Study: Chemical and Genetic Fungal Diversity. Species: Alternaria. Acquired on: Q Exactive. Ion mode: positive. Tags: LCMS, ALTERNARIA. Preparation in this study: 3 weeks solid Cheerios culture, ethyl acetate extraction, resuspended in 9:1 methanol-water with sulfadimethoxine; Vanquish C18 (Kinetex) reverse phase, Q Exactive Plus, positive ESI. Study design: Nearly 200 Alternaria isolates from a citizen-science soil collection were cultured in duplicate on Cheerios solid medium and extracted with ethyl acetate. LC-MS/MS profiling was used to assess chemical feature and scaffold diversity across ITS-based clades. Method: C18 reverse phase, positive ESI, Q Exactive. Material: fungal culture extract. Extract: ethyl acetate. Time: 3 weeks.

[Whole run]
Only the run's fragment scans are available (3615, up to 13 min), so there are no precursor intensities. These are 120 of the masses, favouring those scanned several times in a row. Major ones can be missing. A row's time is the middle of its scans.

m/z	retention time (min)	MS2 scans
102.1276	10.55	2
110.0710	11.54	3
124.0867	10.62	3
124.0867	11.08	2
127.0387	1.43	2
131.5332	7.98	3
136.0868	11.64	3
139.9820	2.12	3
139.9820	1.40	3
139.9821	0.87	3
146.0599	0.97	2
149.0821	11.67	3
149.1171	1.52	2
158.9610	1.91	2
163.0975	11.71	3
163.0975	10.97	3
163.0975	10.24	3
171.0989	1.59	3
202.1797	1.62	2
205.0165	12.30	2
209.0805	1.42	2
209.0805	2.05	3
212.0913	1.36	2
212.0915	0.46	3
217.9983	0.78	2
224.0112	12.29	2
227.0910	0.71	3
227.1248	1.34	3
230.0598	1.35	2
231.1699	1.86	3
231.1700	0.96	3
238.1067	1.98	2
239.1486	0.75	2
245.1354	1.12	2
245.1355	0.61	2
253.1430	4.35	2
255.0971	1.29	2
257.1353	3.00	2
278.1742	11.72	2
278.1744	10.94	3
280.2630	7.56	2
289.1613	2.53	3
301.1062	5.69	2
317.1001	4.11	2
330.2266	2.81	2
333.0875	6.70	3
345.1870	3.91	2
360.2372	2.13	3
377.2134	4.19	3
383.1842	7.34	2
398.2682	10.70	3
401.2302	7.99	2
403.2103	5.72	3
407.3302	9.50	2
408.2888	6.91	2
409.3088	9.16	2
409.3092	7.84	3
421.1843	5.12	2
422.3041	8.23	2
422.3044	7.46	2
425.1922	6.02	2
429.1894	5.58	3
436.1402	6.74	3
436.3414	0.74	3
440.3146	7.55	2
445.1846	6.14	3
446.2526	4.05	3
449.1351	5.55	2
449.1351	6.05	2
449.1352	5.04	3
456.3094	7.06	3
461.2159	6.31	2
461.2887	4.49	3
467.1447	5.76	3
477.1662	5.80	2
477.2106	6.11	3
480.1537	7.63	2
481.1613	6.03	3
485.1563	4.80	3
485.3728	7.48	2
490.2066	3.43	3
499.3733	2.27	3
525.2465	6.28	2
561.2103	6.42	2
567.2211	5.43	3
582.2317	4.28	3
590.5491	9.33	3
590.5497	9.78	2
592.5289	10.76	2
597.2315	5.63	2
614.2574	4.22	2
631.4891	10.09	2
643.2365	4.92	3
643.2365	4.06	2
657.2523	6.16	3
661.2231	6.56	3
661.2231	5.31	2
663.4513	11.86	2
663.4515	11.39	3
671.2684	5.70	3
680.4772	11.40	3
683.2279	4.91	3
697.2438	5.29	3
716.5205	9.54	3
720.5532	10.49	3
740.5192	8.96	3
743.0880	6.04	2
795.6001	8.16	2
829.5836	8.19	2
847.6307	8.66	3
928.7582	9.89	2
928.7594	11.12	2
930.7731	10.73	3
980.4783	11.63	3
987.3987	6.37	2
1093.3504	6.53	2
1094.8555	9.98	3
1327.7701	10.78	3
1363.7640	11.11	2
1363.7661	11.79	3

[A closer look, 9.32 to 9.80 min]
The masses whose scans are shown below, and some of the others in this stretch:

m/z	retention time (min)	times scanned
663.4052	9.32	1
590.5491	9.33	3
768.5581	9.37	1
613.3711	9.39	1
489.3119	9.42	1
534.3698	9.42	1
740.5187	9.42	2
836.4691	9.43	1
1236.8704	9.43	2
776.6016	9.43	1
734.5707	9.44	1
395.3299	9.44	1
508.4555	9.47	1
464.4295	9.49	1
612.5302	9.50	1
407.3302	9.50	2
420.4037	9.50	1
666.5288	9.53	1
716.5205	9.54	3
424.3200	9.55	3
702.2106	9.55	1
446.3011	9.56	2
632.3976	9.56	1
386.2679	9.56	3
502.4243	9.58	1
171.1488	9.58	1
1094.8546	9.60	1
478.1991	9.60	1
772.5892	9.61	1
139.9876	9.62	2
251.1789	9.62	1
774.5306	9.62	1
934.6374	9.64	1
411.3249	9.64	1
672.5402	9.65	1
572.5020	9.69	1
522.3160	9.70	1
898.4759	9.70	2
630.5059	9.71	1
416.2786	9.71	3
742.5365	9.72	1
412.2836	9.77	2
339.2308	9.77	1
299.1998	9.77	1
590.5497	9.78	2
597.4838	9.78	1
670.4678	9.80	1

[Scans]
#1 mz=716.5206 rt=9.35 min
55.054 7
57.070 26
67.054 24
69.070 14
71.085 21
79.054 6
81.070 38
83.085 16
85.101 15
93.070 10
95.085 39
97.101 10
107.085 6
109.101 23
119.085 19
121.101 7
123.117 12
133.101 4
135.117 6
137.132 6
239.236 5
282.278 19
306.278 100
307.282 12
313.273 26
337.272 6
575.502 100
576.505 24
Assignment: Level 3: PE 34:2 | C39H74NO8P | [M+H]+. Sum composition; the individual chains are not resolved.
Peaks:
  m/z 55.054 C4H7+
  m/z 57.070 C4H9+
  m/z 67.054 C5H7+
  m/z 69.070 C5H9+
  m/z 71.085 C5H11+
  m/z 79.054 C6H7+
  m/z 81.070 C6H9+
  m/z 83.085 C6H11+
  m/z 85.101 C6H13+
  m/z 93.070 C7H9+
  m/z 95.085 C7H11+
  m/z 97.101 C7H13+
  m/z 107.085 C8H11+
  m/z 109.101 C8H13+
  m/z 119.085 C9H11+
  m/z 121.101 C9H13+
  m/z 123.117 C9H15+
  m/z 133.101 C10H13+
  m/z 135.117 C10H15+
  m/z 137.132 C10H17+
  m/z 239.236 C16H31O+
  m/z 282.278 C18H36NO+
  m/z 306.278 C20H36NO+
  m/z 313.273 C19H37O3+
  m/z 337.272 C21H37O3+
  m/z 575.502 C37H67O4+

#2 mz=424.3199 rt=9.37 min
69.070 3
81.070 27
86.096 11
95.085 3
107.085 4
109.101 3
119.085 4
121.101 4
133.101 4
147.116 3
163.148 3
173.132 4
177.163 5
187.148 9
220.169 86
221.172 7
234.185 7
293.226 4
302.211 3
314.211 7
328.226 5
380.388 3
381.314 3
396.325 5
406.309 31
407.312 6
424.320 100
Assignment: Composition C28H42NO2+; not identified further.
Peaks:
  m/z 81.070 C6H9+
  m/z 86.096 C5H12N+
  m/z 95.085 C7H11+
  m/z 107.085 C8H11+
  m/z 119.085 C9H11+
  m/z 121.101 C9H13+
  m/z 133.101 C10H13+
  m/z 173.132 C13H17+
  m/z 177.163 C13H21+
  m/z 187.148 C14H19+
  m/z 220.169 C14H22NO+
  m/z 234.185 C15H24NO+
  m/z 293.226 C22H29+
  m/z 314.211 C20H28NO2+
  m/z 328.226 C21H30NO2+ loss of C7H12
  m/z 396.325 C27H42NO+ loss of CO
  m/z 406.309 C28H40NO+ loss of H2O
  m/z 424.320 precursor

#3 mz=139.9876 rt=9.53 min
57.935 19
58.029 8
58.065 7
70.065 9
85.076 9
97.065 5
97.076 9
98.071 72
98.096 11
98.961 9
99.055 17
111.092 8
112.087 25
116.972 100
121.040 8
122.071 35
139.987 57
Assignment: No confident match or formula.

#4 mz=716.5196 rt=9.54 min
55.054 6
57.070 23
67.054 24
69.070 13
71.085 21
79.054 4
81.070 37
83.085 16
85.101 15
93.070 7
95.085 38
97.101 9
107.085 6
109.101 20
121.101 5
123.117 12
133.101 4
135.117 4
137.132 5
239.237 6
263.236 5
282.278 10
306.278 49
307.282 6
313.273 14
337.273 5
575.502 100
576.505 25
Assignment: phosphatidylethanolamine; PE 34:2; C39H74NO8P; [M+H]+.
Peaks:
  m/z 55.054 C4H7+
  m/z 57.070 C4H9+
  m/z 67.054 C5H7+
  m/z 69.070 C5H9+
  m/z 71.085 C5H11+
  m/z 79.054 C6H7+
  m/z 81.070 C6H9+
  m/z 83.085 C6H11+
  m/z 85.101 C6H13+
  m/z 93.070 C7H9+
  m/z 95.085 C7H11+
  m/z 97.101 C7H13+
  m/z 107.085 C8H11+
  m/z 109.101 C8H13+
  m/z 121.101 C9H13+
  m/z 123.117 C9H15+
  m/z 133.101 C10H13+
  m/z 137.132 C10H17+
  m/z 239.237 C16H31O+
  m/z 263.236 C18H31O+
  m/z 282.278 C18H36NO+
  m/z 306.278 C20H36NO+
  m/z 313.273 C19H37O3+
  m/z 337.273 C21H37O3+
  m/z 575.502 C37H67O4+

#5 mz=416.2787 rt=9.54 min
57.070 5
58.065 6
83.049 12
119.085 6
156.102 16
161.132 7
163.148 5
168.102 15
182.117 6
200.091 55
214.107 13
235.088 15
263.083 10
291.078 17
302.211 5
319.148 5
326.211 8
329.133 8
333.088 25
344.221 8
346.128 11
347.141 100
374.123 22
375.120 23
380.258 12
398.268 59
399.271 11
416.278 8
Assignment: C25H38NO4+; most likely C25H37NO4 as [M+H]+. No structure assigned. Some main peaks are unassigned, so the spectrum may be mixed.

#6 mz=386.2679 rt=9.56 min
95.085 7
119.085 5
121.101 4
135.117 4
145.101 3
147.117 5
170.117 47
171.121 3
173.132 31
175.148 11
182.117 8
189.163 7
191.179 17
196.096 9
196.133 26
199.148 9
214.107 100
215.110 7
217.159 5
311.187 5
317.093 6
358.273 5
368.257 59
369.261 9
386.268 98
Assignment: C24H36NO3+; most likely C24H35NO3 as [M+H]+. No structure assigned.
Peaks:
  m/z 95.085 C7H11+
  m/z 119.085 C9H11+
  m/z 147.117 C11H15+
  m/z 170.117 C9H16NO2+
  m/z 173.132 C13H17+
  m/z 175.148 C13H19+
  m/z 182.117 C10H16NO2+
  m/z 189.163 C14H21+
  m/z 191.179 C14H23+
  m/z 196.096 C10H14NO3+
  m/z 196.133 C11H18NO2+
  m/z 199.148 C15H19+
  m/z 217.159 C15H21O+
  m/z 358.273 C23H36NO2+ loss of CO
  m/z 368.257 C24H34NO2+ loss of H2O
  m/z 386.268 precursor

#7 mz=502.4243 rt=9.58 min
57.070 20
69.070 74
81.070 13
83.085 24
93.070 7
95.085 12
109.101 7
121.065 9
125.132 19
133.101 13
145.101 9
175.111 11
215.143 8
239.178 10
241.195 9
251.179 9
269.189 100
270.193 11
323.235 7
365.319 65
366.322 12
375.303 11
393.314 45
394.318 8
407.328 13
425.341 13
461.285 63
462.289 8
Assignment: Best ion formula, uncertain: C32H56NO3+.
Peaks:
  m/z 57.070 C4H9+
  m/z 69.070 C5H9+
  m/z 81.070 C6H9+
  m/z 83.085 C6H11+
  m/z 93.070 C7H9+
  m/z 95.085 C7H11+
  m/z 109.101 C8H13+
  m/z 121.065 C8H9O+
  m/z 125.132 C9H17+
  m/z 133.101 C10H13+
  m/z 145.101 C11H13+
  m/z 175.111 C12H15O+
  m/z 215.143 C15H19O+
  m/z 239.178 C18H23+
  m/z 241.195 C18H25+
  m/z 251.179 C19H23+
  m/z 269.189 C19H25O+
  m/z 425.341 C29H45O2+

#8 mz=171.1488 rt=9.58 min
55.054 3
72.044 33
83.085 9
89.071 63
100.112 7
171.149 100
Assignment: C9H19N2O+; most likely C9H18N2O as [M+H]+. No structure assigned.
Possible structures for C9H18N2O [M+H]+ (probability):
  3-Cyclohexyl-1,1-dimethylurea, CN(C)C(=O)NC1CCCCC1, p=28%
  none of these, p=72%
Peaks:
  m/z 55.054 C4H7+
  m/z 72.044 C3H6NO+ loss of C6H13N
  m/z 83.085 C6H11+ loss of C3H8N2O
  m/z 89.071 C3H9N2O+ loss of C6H10
  m/z 100.112 C6H14N+ loss of C3H5NO
  m/z 171.149 precursor

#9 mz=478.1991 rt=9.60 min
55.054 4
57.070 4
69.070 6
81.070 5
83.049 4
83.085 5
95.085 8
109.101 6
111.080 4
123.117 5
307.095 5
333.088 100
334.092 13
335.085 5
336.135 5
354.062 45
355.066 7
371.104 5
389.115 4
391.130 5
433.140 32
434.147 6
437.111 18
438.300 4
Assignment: By mass alone: 109.101 C8H13+, 95.085 C7H11+, 69.070 C5H9+.

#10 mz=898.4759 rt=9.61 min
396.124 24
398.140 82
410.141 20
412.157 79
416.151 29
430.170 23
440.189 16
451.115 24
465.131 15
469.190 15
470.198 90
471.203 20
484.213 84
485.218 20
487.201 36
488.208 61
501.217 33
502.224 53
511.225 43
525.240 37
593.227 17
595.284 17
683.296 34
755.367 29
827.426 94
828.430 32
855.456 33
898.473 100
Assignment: Unassigned.

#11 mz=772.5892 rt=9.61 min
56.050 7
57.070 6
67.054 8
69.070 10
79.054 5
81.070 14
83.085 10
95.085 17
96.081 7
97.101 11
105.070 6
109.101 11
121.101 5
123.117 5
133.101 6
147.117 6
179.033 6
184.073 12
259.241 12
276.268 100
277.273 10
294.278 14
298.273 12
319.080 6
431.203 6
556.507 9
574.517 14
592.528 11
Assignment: Neutral losses: C6H12O6 to 592.528. By mass alone: 147.117 C11H15+, 133.101 C10H13+, 123.117 C9H15+, 121.101 C9H13+, 109.101 C8H13+, 105.070 C8H9+, 97.101 C7H13+, 96.081 C6H10N+, 95.085 C7H11+, 83.085 C6H11+, 81.070 C6H9+, 79.054 C6H7+, 69.070 C5H9+, 67.054 C5H7+, 57.070 C4H9+, 56.050 C3H6N+.

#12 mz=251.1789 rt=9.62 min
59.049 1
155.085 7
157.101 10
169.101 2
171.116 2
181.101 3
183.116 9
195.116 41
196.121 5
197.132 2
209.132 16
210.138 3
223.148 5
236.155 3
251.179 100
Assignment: Composition C19H23+; not identified further.
Peaks:
  m/z 155.085 C12H11+ loss of C7H12
  m/z 157.101 C12H13+ loss of C7H10
  m/z 169.101 C13H13+ loss of C6H10
  m/z 171.116 C13H15+ loss of C6H8
  m/z 181.101 C14H13+ loss of C5H10
  m/z 183.116 C14H15+ loss of C5H8
  m/z 195.116 C15H15+ loss of C4H8
  m/z 197.132 C15H17+ loss of C4H6
  m/z 209.132 C16H17+ loss of C3H6
  m/z 223.148 C17H19+ loss of C2H4
  m/z 251.179 precursor

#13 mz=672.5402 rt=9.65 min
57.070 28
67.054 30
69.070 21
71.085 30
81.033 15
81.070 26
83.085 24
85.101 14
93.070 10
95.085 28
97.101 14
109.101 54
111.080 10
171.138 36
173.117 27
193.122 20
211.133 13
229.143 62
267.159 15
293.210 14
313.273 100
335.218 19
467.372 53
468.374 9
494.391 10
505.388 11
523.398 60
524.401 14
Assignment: Best ion formula, uncertain: C38H74NO8+.
Peaks:
  m/z 57.070 C4H9+
  m/z 67.054 C5H7+
  m/z 69.070 C5H9+
  m/z 71.085 C5H11+
  m/z 81.033 C5H5O+
  m/z 81.070 C6H9+
  m/z 83.085 C6H11+
  m/z 85.101 C6H13+
  m/z 93.070 C7H9+
  m/z 95.085 C7H11+
  m/z 97.101 C7H13+
  m/z 109.101 C8H13+
  m/z 111.080 C7H11O+
  m/z 171.138 C10H19O2+
  m/z 173.117 C9H17O3+
  m/z 193.122 C12H17O2+
  m/z 211.133 C12H19O3+
  m/z 229.143 C12H21O4+
  m/z 267.159 C15H23O4+
  m/z 293.210 C18H29O3+
  m/z 313.273 C19H37O3+
  m/z 467.372 C28H51O5+

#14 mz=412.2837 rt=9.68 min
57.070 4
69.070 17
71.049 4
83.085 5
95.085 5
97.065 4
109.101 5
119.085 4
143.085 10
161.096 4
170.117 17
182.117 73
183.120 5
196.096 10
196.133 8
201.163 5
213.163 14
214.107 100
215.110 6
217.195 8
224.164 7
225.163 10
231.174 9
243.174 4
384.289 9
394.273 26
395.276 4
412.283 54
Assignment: Composition C26H38NO3+; not identified further.
Peaks:
  m/z 57.070 C4H9+
  m/z 69.070 C5H9+
  m/z 71.049 C4H7O+
  m/z 83.085 C6H11+
  m/z 95.085 C7H11+
  m/z 97.065 C6H9O+
  m/z 109.101 C8H13+
  m/z 119.085 C9H11+
  m/z 143.085 C11H11+
  m/z 161.096 C11H13O+
  m/z 170.117 C9H16NO2+
  m/z 182.117 C10H16NO2+
  m/z 196.096 C10H14NO3+
  m/z 196.133 C11H18NO2+
  m/z 201.163 C15H21+
  m/z 213.163 C16H21+
  m/z 217.195 C16H25+
  m/z 224.164 C13H22NO2+
  m/z 225.163 C17H21+
  m/z 231.174 C16H23O+
  m/z 243.174 C17H23O+
  m/z 384.289 C25H38NO2+ loss of CO
  m/z 394.273 C26H36NO2+ loss of H2O
  m/z 412.283 precursor

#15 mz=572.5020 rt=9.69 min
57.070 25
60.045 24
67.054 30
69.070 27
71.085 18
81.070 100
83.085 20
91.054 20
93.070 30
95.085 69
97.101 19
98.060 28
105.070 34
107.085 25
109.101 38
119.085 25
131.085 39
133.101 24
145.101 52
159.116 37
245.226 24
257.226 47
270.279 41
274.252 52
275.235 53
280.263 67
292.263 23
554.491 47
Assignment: Best ion formula, uncertain: C37H66NO3+.
Peaks:
  m/z 57.070 C4H9+
  m/z 60.045 C2H6NO+
  m/z 67.054 C5H7+
  m/z 69.070 C5H9+
  m/z 71.085 C5H11+
  m/z 81.070 C6H9+
  m/z 83.085 C6H11+
  m/z 91.054 C7H7+
  m/z 93.070 C7H9+
  m/z 95.085 C7H11+
  m/z 97.101 C7H13+
  m/z 98.060 C5H8NO+
  m/z 105.070 C8H9+
  m/z 107.085 C8H11+
  m/z 109.101 C8H13+
  m/z 119.085 C9H11+
  m/z 131.085 C10H11+
  m/z 133.101 C10H13+
  m/z 145.101 C11H13+
  m/z 159.116 C12H15+
  m/z 245.226 C18H29+
  m/z 257.226 C19H29+
  m/z 270.279 C17H36NO+
  m/z 274.252 C19H32N+
  m/z 275.235 C19H31O+
  m/z 280.263 C18H34NO+
  m/z 292.263 C19H34NO+
  m/z 554.491 C37H64NO2+ loss of H2O

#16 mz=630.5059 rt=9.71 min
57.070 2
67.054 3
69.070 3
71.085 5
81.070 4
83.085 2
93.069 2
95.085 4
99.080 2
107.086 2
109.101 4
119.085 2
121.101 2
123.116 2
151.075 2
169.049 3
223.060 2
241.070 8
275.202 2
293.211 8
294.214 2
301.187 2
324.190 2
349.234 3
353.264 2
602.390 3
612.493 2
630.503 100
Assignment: By mass alone: 123.116 C9H15+, 121.101 C9H13+, 119.085 C9H11+, 109.101 C8H13+, 107.086 C8H11+, 99.080 C6H11O+, 95.085 C7H11+, 93.069 C7H9+, 83.085 C6H11+, 81.070 C6H9+, 71.085 C5H11+, 69.070 C5H9+, 67.054 C5H7+, 57.070 C4H9+. Ranked ion formulas (unconfirmed): C37H69NNaO5+, score 0.18.

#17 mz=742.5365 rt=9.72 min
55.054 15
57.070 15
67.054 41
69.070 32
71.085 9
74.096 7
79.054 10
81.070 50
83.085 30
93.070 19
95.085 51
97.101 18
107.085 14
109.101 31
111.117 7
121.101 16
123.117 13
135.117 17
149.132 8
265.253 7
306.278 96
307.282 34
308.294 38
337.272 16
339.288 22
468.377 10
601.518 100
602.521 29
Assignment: Fragments are those of a phosphatidylethanolamine. Mass fits PE 36:3, C41H76NO8P, as [M+H]+. Sum composition; the individual chains are not resolved.
Peaks:
  m/z 55.054 C4H7+
  m/z 57.070 C4H9+
  m/z 67.054 C5H7+
  m/z 69.070 C5H9+
  m/z 71.085 C5H11+
  m/z 74.096 C4H12N+
  m/z 79.054 C6H7+
  m/z 81.070 C6H9+
  m/z 83.085 C6H11+
  m/z 93.070 C7H9+
  m/z 95.085 C7H11+
  m/z 97.101 C7H13+
  m/z 107.085 C8H11+
  m/z 109.101 C8H13+
  m/z 111.117 C8H15+
  m/z 121.101 C9H13+
  m/z 123.117 C9H15+
  m/z 135.117 C10H15+
  m/z 149.132 C11H17+
  m/z 265.253 C18H33O+
  m/z 306.278 C20H36NO+
  m/z 308.294 C20H38NO+
  m/z 337.272 C21H37O3+
  m/z 339.288 C21H39O3+
  m/z 601.518 C39H69O4+

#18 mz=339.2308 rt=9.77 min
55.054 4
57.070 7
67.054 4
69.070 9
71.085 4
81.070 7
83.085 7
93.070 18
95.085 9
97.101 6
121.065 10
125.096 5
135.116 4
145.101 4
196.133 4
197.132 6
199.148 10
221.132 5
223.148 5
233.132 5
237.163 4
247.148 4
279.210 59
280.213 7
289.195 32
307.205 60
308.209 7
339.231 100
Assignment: Composition C23H31O2+; not identified further.
Peaks:
  m/z 55.054 C4H7+
  m/z 57.070 C4H9+
  m/z 67.054 C5H7+
  m/z 69.070 C5H9+
  m/z 71.085 C5H11+
  m/z 81.070 C6H9+
  m/z 83.085 C6H11+
  m/z 93.070 C7H9+
  m/z 95.085 C7H11+
  m/z 97.101 C7H13+
  m/z 121.065 C8H9O+
  m/z 125.096 C8H13O+
  m/z 135.116 C10H15+
  m/z 145.101 C11H13+
  m/z 197.132 C15H17+
  m/z 199.148 C15H19+
  m/z 221.132 C17H17+
  m/z 223.148 C17H19+
  m/z 237.163 C18H21+
  m/z 279.210 C21H27+ loss of C2H4O2
  m/z 289.195 C22H25+
  m/z 307.205 C22H27O+ loss of CH4O
  m/z 339.231 precursor

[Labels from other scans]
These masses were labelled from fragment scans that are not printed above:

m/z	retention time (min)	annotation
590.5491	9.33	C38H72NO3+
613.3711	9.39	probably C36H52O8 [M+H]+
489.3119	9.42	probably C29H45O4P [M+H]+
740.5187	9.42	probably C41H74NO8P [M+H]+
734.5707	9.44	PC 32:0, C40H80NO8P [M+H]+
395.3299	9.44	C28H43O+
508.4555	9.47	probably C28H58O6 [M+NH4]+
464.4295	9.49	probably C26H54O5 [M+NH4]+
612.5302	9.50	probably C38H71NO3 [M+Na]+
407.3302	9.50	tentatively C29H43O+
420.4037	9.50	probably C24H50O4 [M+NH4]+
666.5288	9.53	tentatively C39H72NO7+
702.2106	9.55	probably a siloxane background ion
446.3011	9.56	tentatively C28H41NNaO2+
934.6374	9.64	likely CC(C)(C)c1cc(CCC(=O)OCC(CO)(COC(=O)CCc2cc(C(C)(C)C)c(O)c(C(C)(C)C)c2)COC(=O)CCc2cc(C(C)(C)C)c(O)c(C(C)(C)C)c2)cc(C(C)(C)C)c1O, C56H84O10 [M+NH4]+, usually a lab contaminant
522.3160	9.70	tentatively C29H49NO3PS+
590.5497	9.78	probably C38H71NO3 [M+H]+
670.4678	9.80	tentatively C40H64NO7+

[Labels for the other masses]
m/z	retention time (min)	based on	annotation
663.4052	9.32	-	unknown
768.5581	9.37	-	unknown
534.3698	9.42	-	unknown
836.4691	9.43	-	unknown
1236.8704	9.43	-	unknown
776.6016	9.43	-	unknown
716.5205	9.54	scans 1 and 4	PE 34:2, C39H74NO8P [M+H]+
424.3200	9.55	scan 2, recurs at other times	C28H42NO2+ (perhaps background, or a peak's tail)
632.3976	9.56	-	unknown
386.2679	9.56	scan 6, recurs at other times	probably C24H35NO3 [M+H]+ (perhaps background, or a peak's tail)
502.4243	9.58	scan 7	tentatively C32H56NO3+
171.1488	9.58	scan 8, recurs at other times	probably C9H18N2O [M+H]+ (perhaps background, or a peak's tail)
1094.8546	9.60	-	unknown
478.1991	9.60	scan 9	unknown
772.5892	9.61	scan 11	unknown
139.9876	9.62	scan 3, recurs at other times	unknown (perhaps background, or a peak's tail)
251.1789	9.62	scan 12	C19H23+
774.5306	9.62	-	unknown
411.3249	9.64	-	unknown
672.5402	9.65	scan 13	tentatively C38H74NO8+
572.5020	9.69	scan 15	tentatively C37H66NO3+
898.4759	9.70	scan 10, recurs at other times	unknown (perhaps background, or a peak's tail)
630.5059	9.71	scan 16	unknown
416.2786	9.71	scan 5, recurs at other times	probably C25H37NO4 [M+H]+ (the spectrum may be mixed) (perhaps background, or a peak's tail)
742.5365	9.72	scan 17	PE 36:3, C41H76NO8P [M+H]+
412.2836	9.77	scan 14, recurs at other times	C26H38NO3+ (perhaps background, or a peak's tail)
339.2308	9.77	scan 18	C23H31O2+
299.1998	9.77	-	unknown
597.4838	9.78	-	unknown